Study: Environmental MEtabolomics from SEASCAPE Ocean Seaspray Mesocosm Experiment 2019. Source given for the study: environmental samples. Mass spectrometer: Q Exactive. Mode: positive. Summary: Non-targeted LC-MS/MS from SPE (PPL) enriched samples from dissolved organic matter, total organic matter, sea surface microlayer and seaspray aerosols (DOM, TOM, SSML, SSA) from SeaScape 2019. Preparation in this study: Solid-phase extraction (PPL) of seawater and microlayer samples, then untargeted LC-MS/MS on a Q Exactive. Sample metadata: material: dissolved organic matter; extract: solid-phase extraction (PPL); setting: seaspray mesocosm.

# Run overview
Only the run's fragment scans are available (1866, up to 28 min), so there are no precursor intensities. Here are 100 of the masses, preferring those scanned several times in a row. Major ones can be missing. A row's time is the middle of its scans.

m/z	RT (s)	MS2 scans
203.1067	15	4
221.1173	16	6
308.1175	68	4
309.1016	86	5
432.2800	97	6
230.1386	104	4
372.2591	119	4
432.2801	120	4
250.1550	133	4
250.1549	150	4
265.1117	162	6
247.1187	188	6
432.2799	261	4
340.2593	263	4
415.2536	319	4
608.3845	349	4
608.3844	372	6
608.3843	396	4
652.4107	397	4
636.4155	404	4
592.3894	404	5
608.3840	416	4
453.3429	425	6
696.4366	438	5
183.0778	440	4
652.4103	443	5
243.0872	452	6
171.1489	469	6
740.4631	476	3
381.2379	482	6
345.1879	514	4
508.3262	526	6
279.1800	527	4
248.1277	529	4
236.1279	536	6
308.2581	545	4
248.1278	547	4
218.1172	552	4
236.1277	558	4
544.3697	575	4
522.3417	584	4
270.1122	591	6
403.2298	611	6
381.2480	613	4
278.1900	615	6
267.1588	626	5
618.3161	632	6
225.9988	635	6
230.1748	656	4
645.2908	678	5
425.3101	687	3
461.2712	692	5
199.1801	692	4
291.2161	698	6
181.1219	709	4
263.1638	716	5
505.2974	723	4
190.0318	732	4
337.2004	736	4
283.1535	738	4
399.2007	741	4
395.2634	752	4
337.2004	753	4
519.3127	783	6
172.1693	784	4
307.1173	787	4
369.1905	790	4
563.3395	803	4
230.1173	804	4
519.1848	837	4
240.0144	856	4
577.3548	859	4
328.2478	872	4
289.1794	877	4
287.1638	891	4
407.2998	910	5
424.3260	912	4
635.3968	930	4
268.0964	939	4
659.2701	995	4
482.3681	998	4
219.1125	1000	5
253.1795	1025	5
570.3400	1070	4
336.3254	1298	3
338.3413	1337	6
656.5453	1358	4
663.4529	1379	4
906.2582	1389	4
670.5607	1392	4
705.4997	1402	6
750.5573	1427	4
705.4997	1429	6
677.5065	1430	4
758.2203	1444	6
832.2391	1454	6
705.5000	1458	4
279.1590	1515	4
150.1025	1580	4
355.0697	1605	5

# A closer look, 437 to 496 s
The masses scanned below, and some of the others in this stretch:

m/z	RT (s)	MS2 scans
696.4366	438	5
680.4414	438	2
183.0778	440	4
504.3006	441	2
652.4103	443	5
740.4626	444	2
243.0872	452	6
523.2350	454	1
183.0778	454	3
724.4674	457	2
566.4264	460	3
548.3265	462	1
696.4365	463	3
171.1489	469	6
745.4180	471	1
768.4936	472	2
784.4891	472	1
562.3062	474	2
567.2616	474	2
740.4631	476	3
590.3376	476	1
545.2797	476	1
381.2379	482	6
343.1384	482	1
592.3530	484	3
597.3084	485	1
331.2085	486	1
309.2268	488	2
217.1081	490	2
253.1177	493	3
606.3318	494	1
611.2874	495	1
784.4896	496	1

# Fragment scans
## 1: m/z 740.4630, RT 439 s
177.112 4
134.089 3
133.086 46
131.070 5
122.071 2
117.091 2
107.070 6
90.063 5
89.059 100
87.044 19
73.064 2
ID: Likely HO-PEG16-OH, OCCOCCOCCOCCOCCOCCOCCOCCOCCOCCOCCOCCOCCOCCOCCOCCO (C32H66O17, [M+NH4]+). Likely class: Organooxygen compounds.
Peak assignments: m/z 87.044 C4H7O2+; m/z 89.059 C4H9O2+ from *CCOCCO; m/z 107.070 C4H11O3+ from *OCCOCCO; m/z 131.070 C6H11O3+; m/z 133.086 C6H13O3+ from *CCOCCOCCO; m/z 177.112 C8H17O4+ from *CCOCCOCCOCCO
Chance of each structure for C32H66O17 [M+NH4]+: HO-PEG16-OH, OCCOCCOCCOCCOCCOCCOCCOCCOCCOCCOCCOCCOCCOCCOCCOCCO, p=0.84; other, p=0.16

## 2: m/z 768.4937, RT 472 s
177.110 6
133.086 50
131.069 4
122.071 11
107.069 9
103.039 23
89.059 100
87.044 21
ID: Ion C34H74NO17+, likely [M+NH4]+ of C34H70O17; structure open. Likely class: Organooxygen compounds.
Peak assignments: m/z 87.044 C4H7O2+; m/z 89.059 C4H9O2+; m/z 103.039 C4H7O3+; m/z 107.069 C4H11O3+; m/z 122.071 C8H10O+•; m/z 131.069 C6H11O3+; m/z 133.086 C6H13O3+
Chance of each structure for C34H70O17 [M+NH4]+: CCOCCOCCOCCOCCOCCOCCOCCOCCOCCOCCOCCOCCOCCOCCOCCOCCO (in silico), p=0.14; other, p=0.86

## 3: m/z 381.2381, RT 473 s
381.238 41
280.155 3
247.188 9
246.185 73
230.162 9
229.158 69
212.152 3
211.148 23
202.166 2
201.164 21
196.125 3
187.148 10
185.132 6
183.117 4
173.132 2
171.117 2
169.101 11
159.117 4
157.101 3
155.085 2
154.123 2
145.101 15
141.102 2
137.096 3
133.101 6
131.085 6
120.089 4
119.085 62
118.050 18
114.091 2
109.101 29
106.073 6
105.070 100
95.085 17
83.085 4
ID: Formula candidates: C20H33N2O5+, score 0.73. Top candidate: [M+H]+ of C20H32N2O5. Under C20H33N2O5+: assigned ions: 246.185 C16H24NO+, 229.158 C16H21O+, 201.164 C15H21+, 187.148 C14H19+, 185.132 C14H17+, 169.101 C13H13+, 145.101 C11H13+, 133.101 C10H13+, 131.085 C10H11+, 119.085 C9H11+, 118.050 C4H8NO3+, 109.101 C8H13+, 105.070 C8H9+, 95.085 C7H11+, 83.085 C6H11+. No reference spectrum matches.

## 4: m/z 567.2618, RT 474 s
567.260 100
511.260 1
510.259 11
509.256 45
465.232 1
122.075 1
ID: Tentatively COC(=O)COCCOCCOCCOCCOCCOCCOCCOCCOCCOCC(=O)O (C23H44O14, [M+Na]+). Likely class: Carboxylic acids and derivatives. Another ion of the same compound would help confirm this.
Peak assignments: m/z 509.256 C21H42NaO12+ loss of C2H2O2; m/z 567.260 precursor

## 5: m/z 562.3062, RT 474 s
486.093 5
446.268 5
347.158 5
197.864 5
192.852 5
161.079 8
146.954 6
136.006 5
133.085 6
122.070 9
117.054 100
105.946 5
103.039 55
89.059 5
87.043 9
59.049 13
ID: Appears at about the same time as scan 4, and the two masses fit one molecule, C23H44O14, as [M+Na]+ there and [M+NH4]+ here. Tentatively COC(=O)COCCOCCOCCOCCOCCOCCOCCOCCOCCOCC(=O)O (C23H44O14, [M+NH4]+). Likely class: Carboxylic acids and derivatives.
Peak assignments: m/z 59.049 C3H7O+; m/z 87.043 C4H7O2+; m/z 89.059 C4H9O2+; m/z 103.039 C4H7O3+; m/z 117.054 C5H9O3+; m/z 133.085 C6H13O3+
Chance of each structure for C23H44O14 [M+NH4]+: COC(=O)COCCOCCOCCOCCOCCOCCOCCOCCOCCOCC(=O)O, p=0.61; other, p=0.39

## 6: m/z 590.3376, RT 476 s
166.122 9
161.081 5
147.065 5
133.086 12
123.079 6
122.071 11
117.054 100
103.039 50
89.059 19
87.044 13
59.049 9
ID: Ion C25H52NO14+, likely [M+NH4]+ of C25H48O14; structure open. Likely class: Carboxylic acids and derivatives.
Peak assignments: m/z 59.049 C3H7O+; m/z 87.044 C4H7O2+; m/z 89.059 C4H9O2+; m/z 103.039 C4H7O3+; m/z 117.054 C5H9O3+; m/z 133.086 C6H13O3+; m/z 147.065 C6H11O4+; m/z 161.081 C7H13O4+; m/z 166.122 C10H16NO+
Chance of each structure for C25H48O14 [M+NH4]+: COC(=O)CCOCCOCCOCCOCCOCCOCCOCCOCCOCCOCC(=O)OC, p=0.26; CCOC(=O)COCCOCCOCCOCCOCCOCCOCCOCCOCCOCC(=O)OC (in silico), p=0.09; COC(=O)COCCOCCOCCOCCOCCOCCOCCOCCOCCOCCOC(C)=O, p=0.08; COC(=O)CCOCCOCCOCCOCCOCCOCCOCCOCCOCCOCCC(=O)O, p=0.05; other, p=0.52

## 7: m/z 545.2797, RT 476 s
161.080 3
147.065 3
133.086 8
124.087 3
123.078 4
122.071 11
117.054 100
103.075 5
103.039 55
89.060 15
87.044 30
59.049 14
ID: Comes out with scan 4, and together they fit one molecule, C23H44O14, as [M+Na]+ there and [M+H]+ here. Tentatively COC(=O)COCCOCCOCCOCCOCCOCCOCCOCCOCCOCC(=O)O (C23H44O14, [M+H]+). Likely class: Carboxylic acids and derivatives.
Peak assignments: m/z 59.049 C3H7O+; m/z 87.044 C4H7O2+; m/z 89.060 C4H9O2+; m/z 103.039 C4H7O3+; m/z 103.075 C5H11O2+; m/z 117.054 C5H9O3+; m/z 133.086 C6H13O3+
Chance of each structure for C23H44O14 [M+H]+: COC(=O)COCCOCCOCCOCCOCCOCCOCCOCCOCCOCC(=O)O, p=0.63; other, p=0.37

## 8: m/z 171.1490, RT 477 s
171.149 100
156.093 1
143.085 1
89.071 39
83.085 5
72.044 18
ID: Ion C9H19N2O+, likely [M+H]+ of C9H18N2O; structure open.
Peak assignments: m/z 72.044 C3H6NO+ loss of C6H13N; m/z 83.085 C6H11+ loss of C3H8N2O; m/z 89.071 C3H9N2O+ loss of C6H10; m/z 171.149 precursor
Chance of each structure for C9H18N2O [M+H]+: 3-Cyclohexyl-1,1-dimethylurea, CN(C)C(=O)NC1CCCCC1, p=0.28; other, p=0.72

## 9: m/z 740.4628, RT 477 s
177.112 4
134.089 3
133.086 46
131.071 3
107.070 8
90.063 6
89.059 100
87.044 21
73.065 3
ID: Likely HO-PEG16-OH, OCCOCCOCCOCCOCCOCCOCCOCCOCCOCCOCCOCCOCCOCCOCCOCCO (C32H66O17, [M+NH4]+). Likely class: Organooxygen compounds.
Peak assignments: m/z 87.044 C4H7O2+; m/z 89.059 C4H9O2+ from *CCOCCO; m/z 107.070 C4H11O3+ from *OCCOCCO; m/z 133.086 C6H13O3+ from *CCOCCOCCO; m/z 177.112 C8H17O4+ from *CCOCCOCCOCCO
Chance of each structure for C32H66O17 [M+NH4]+: HO-PEG16-OH, OCCOCCOCCOCCOCCOCCOCCOCCOCCOCCOCCOCCOCCOCCOCCOCCO, p=0.84; other, p=0.16

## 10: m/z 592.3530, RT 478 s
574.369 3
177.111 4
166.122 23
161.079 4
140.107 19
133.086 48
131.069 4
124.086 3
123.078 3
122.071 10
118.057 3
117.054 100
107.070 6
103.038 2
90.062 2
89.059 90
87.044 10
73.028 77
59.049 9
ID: Composition C25H54NO14+; not identified further. Likely class: Carboxylic acids and derivatives.
Peak assignments: m/z 59.049 C3H7O+; m/z 73.028 C3H5O2+; m/z 87.044 C4H7O2+; m/z 89.059 C4H9O2+; m/z 107.070 C4H11O3+; m/z 117.054 C5H9O3+; m/z 131.069 C6H11O3+; m/z 133.086 C6H13O3+; m/z 166.122 C10H16NO+

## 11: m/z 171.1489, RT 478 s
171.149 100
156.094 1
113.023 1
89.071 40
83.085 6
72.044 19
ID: Ion C9H19N2O+, likely [M+H]+ of C9H18N2O; structure open.
Peak assignments: m/z 72.044 C3H6NO+ loss of C6H13N; m/z 83.085 C6H11+ loss of C3H8N2O; m/z 89.071 C3H9N2O+ loss of C6H10; m/z 171.149 precursor
Chance of each structure for C9H18N2O [M+H]+: 3-Cyclohexyl-1,1-dimethylurea, CN(C)C(=O)NC1CCCCC1, p=0.28; other, p=0.72

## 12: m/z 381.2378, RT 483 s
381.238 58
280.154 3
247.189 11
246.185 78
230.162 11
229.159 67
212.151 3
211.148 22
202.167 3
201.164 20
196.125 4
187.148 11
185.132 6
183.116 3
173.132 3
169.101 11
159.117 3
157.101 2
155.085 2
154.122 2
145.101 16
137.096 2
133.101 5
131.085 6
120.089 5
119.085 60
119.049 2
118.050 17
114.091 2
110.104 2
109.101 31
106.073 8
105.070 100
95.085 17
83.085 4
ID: Formula candidates: C20H33N2O5+, score 0.66. Top candidate: [M+H]+ of C20H32N2O5. Under C20H33N2O5+: peaks explained: 246.185 C16H24NO+, 229.159 C16H21O+, 201.164 C15H21+, 187.148 C14H19+, 185.132 C14H17+, 169.101 C13H13+, 145.101 C11H13+, 133.101 C10H13+, 131.085 C10H11+, 119.085 C9H11+, 118.050 C4H8NO3+, 109.101 C8H13+, 105.070 C8H9+, 95.085 C7H11+. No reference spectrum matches.

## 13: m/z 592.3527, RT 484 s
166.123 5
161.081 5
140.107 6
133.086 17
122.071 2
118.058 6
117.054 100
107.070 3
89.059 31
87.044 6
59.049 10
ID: Likely COC(=O)COCCOCCOCCOCCOCCOCCOCCOCCOCCOCCOCCO (C25H50O14, [M+NH4]+). Likely class: Carboxylic acids and derivatives.
Peak assignments: m/z 59.049 C3H7O+; m/z 87.044 C4H7O2+; m/z 89.059 C4H9O2+ from *CCOCCO; m/z 117.054 C5H9O3+; m/z 133.086 C6H13O3+ from *CCOCCOCCO; m/z 161.081 C7H13O4+; m/z 166.123 C10H16NO+
Chance of each structure for C25H50O14 [M+NH4]+: COC(=O)COCCOCCOCCOCCOCCOCCOCCOCCOCCOCCOCCO, p=0.72; other, p=0.28

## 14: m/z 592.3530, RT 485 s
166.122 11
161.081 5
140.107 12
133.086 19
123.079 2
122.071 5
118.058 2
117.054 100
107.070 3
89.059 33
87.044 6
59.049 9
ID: Likely COC(=O)COCCOCCOCCOCCOCCOCCOCCOCCOCCOCCOCCO (C25H50O14, [M+NH4]+).
Peak assignments: m/z 59.049 C3H7O+; m/z 87.044 C4H7O2+; m/z 89.059 C4H9O2+ from *CCOCCO; m/z 117.054 C5H9O3+; m/z 133.086 C6H13O3+ from *CCOCCOCCO; m/z 161.081 C7H13O4+; m/z 166.122 C10H16NO+
Chance of each structure for C25H50O14 [M+NH4]+: COC(=O)COCCOCCOCCOCCOCCOCCOCCOCCOCCOCCOCCO, p=0.71; O=C(O)CCOCCOCCOCCOCCOCCOCCOCCOCCOCCOCCOCCO, p=0.03; other, p=0.26

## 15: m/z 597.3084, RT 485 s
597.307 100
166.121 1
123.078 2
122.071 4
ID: Elutes with scan 13, and together they fit one molecule, C25H50O14, as [M+NH4]+ there and [M+Na]+ here. Tentatively COC(=O)COCCOCCOCCOCCOCCOCCOCCOCCOCCOCCOCCO (C25H50O14, [M+Na]+). Likely class: Carboxylic acids and derivatives. Another ion of the same compound would help confirm this.
Peak assignments: m/z 123.078 C6H12NaO+; m/z 597.307 precursor

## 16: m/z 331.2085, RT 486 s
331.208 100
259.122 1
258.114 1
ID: Composition C15H32NaO6+; not identified further. Another ion of the same compound would help confirm this.

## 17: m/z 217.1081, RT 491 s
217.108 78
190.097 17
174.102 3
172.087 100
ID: Ion C11H13N4O+, likely [M+H]+ of C11H12N4O; structure open.
Peak assignments: m/z 172.087 C10H10N3+ loss of CH3NO; m/z 190.097 C10H12N3O+ loss of HCN; m/z 217.108 precursor

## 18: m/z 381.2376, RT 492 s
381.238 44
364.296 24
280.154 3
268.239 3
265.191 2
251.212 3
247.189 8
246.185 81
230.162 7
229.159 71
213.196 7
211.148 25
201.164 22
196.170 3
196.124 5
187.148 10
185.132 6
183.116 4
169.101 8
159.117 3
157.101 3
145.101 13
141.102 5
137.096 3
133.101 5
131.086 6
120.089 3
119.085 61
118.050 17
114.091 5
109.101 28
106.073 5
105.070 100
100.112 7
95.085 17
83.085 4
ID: Formula candidates: C20H33N2O5+, score 0.53. Top candidate: [M+H]+ of C20H32N2O5. Under C20H33N2O5+: fragments: 246.185 C16H24NO+, 229.159 C16H21O+, 213.196 C12H25N2O+, 201.164 C15H21+, 187.148 C14H19+, 185.132 C14H17+, 169.101 C13H13+, 145.101 C11H13+, 141.102 C7H13N2O+, 133.101 C10H13+, 131.086 C10H11+, 119.085 C9H11+, 118.050 C4H8NO3+, 114.091 C6H12NO+, 109.101 C8H13+, 105.070 C8H9+, 100.112 C6H14N+, 95.085 C7H11+. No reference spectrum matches.

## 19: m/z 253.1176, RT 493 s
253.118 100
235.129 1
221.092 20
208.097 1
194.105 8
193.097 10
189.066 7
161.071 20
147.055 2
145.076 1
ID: Ion C12H17N2O4+, likely [M+H]+ of C12H16N2O4; structure open.
Peak assignments: m/z 147.055 C8H7N2O+ loss of C4H10O3; m/z 161.071 C9H9N2O+ loss of C3H8O3; m/z 189.066 C10H9N2O2+; m/z 193.097 C10H13N2O2+ loss of C2H4O2; m/z 194.105 C10H14N2O2+•; m/z 208.097 C11H14NO3+ loss of CH3NO; m/z 221.092 C11H13N2O3+ loss of CH4O; m/z 253.118 precursor
Chance of each structure for C12H16N2O4 [M+H]+: methyl 3-[5-(3-methoxy-3-oxopropyl)pyrazin-2-yl]propanoate, COC(=O)CCc1cnc(CCC(=O)OC)cn1, p=0.11; other, p=0.89

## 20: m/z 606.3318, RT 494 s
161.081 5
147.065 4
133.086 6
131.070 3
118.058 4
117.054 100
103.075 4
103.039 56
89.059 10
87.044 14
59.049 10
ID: Likely COC(=O)COCCOCCOCCOCCOCCOCCOCCOCCOCCOCCOCC(=O)O (C25H48O15, [M+NH4]+).
Peak assignments: m/z 59.049 C3H7O+; m/z 87.044 C4H7O2+; m/z 89.059 C4H9O2+; m/z 103.039 C4H7O3+; m/z 117.054 C5H9O3+ from *CCOCC(=O)OC; m/z 133.086 C6H13O3+; m/z 161.081 C7H13O4+ from *CCOCCOCC(=O)OC
Chance of each structure for C25H48O15 [M+NH4]+: COC(=O)COCCOCCOCCOCCOCCOCCOCCOCCOCCOCCOCC(=O)O, p=0.71; other, p=0.29

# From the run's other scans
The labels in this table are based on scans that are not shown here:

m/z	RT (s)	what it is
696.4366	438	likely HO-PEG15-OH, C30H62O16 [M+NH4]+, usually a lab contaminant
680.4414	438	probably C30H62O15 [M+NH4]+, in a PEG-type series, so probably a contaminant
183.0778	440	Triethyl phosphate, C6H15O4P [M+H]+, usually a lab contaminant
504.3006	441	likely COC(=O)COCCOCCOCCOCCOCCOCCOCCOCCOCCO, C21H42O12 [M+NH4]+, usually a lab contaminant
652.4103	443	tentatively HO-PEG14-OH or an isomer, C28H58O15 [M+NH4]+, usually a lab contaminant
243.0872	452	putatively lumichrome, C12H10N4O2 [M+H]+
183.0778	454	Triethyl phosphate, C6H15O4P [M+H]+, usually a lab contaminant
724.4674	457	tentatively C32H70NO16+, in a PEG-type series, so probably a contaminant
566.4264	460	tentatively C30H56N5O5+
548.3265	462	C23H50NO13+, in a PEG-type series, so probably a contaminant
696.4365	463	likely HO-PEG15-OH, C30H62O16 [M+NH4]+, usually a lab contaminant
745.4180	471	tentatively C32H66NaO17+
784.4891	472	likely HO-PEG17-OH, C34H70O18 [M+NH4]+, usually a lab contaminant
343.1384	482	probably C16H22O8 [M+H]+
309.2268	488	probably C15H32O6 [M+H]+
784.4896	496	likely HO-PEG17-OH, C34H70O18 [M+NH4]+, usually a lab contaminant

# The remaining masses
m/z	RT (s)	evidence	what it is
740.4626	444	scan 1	likely HO-PEG16-OH, C32H66O17 [M+NH4]+, usually a lab contaminant
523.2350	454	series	likely an ethoxylated polymer, in a series 44.026 Da apart in neutral mass
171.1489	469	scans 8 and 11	probably C9H18N2O [M+H]+
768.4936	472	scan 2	probably C34H70O17 [M+NH4]+, in a PEG-type series, so probably a contaminant
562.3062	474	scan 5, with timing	probably [M+NH4]+ of the molecule that gives 545.2797 (tentatively COC(=O)COCCOCCOCCOCCOCCOCCOCCOCCOCCOCC(=O)O), usually a lab contaminant
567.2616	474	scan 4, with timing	probably [M+Na]+ of the molecule that gives 545.2797 (tentatively COC(=O)COCCOCCOCCOCCOCCOCCOCCOCCOCCOCC(=O)O), usually a lab contaminant
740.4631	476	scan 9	likely HO-PEG16-OH, C32H66O17 [M+NH4]+, usually a lab contaminant
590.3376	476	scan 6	probably C25H48O14 [M+NH4]+
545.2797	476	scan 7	tentatively COC(=O)COCCOCCOCCOCCOCCOCCOCCOCCOCCOCC(=O)O, C23H44O14 [M+H]+, usually a lab contaminant
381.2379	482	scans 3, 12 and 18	unlabelled
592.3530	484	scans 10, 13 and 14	likely COC(=O)COCCOCCOCCOCCOCCOCCOCCOCCOCCOCCOCCO, C25H50O14 [M+NH4]+, usually a lab contaminant
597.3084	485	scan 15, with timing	probably [M+Na]+ of the molecule that gives 592.3530 (likely COC(=O)COCCOCCOCCOCCOCCOCCOCCOCCOCCOCCOCCO), usually a lab contaminant
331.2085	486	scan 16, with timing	probably [M+Na]+ of the molecule that gives 309.2268 (C15H32O6)
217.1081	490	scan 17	probably C11H12N4O [M+H]+
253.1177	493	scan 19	probably C12H16N2O4 [M+H]+
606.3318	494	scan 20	likely COC(=O)COCCOCCOCCOCCOCCOCCOCCOCCOCCOCCOCC(=O)O, C25H48O15 [M+NH4]+, usually a lab contaminant
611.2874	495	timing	probably [M+Na]+ of the molecule that gives 606.3318 (C25H48O15), usually a lab contaminant

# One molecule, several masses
- At 476 s, 3 masses probably come from one molecule, tentatively COC(=O)COCCOCCOCCOCCOCCOCCOCCOCCOCCOCC(=O)O (C23H44O14), usually a lab contaminant: 545.2797 [M+H]+, 567.2616 [M+Na]+ and 562.3062 [M+NH4]+.
- At 484 s, 2 masses probably come from one molecule, likely COC(=O)COCCOCCOCCOCCOCCOCCOCCOCCOCCOCCOCCO (C25H50O14), usually a lab contaminant: 592.3530 [M+NH4]+ and 597.3084 [M+Na]+.
- At 488 s, 2 masses probably come from one molecule, C15H32O6: 309.2268 [M+H]+ and 331.2085 [M+Na]+.
- At 494 s, 2 masses probably come from one molecule, likely COC(=O)COCCOCCOCCOCCOCCOCCOCCOCCOCCOCCOCC(=O)O (C25H48O15), usually a lab contaminant: 606.3318 [M+NH4]+ and 611.2874 [M+Na]+.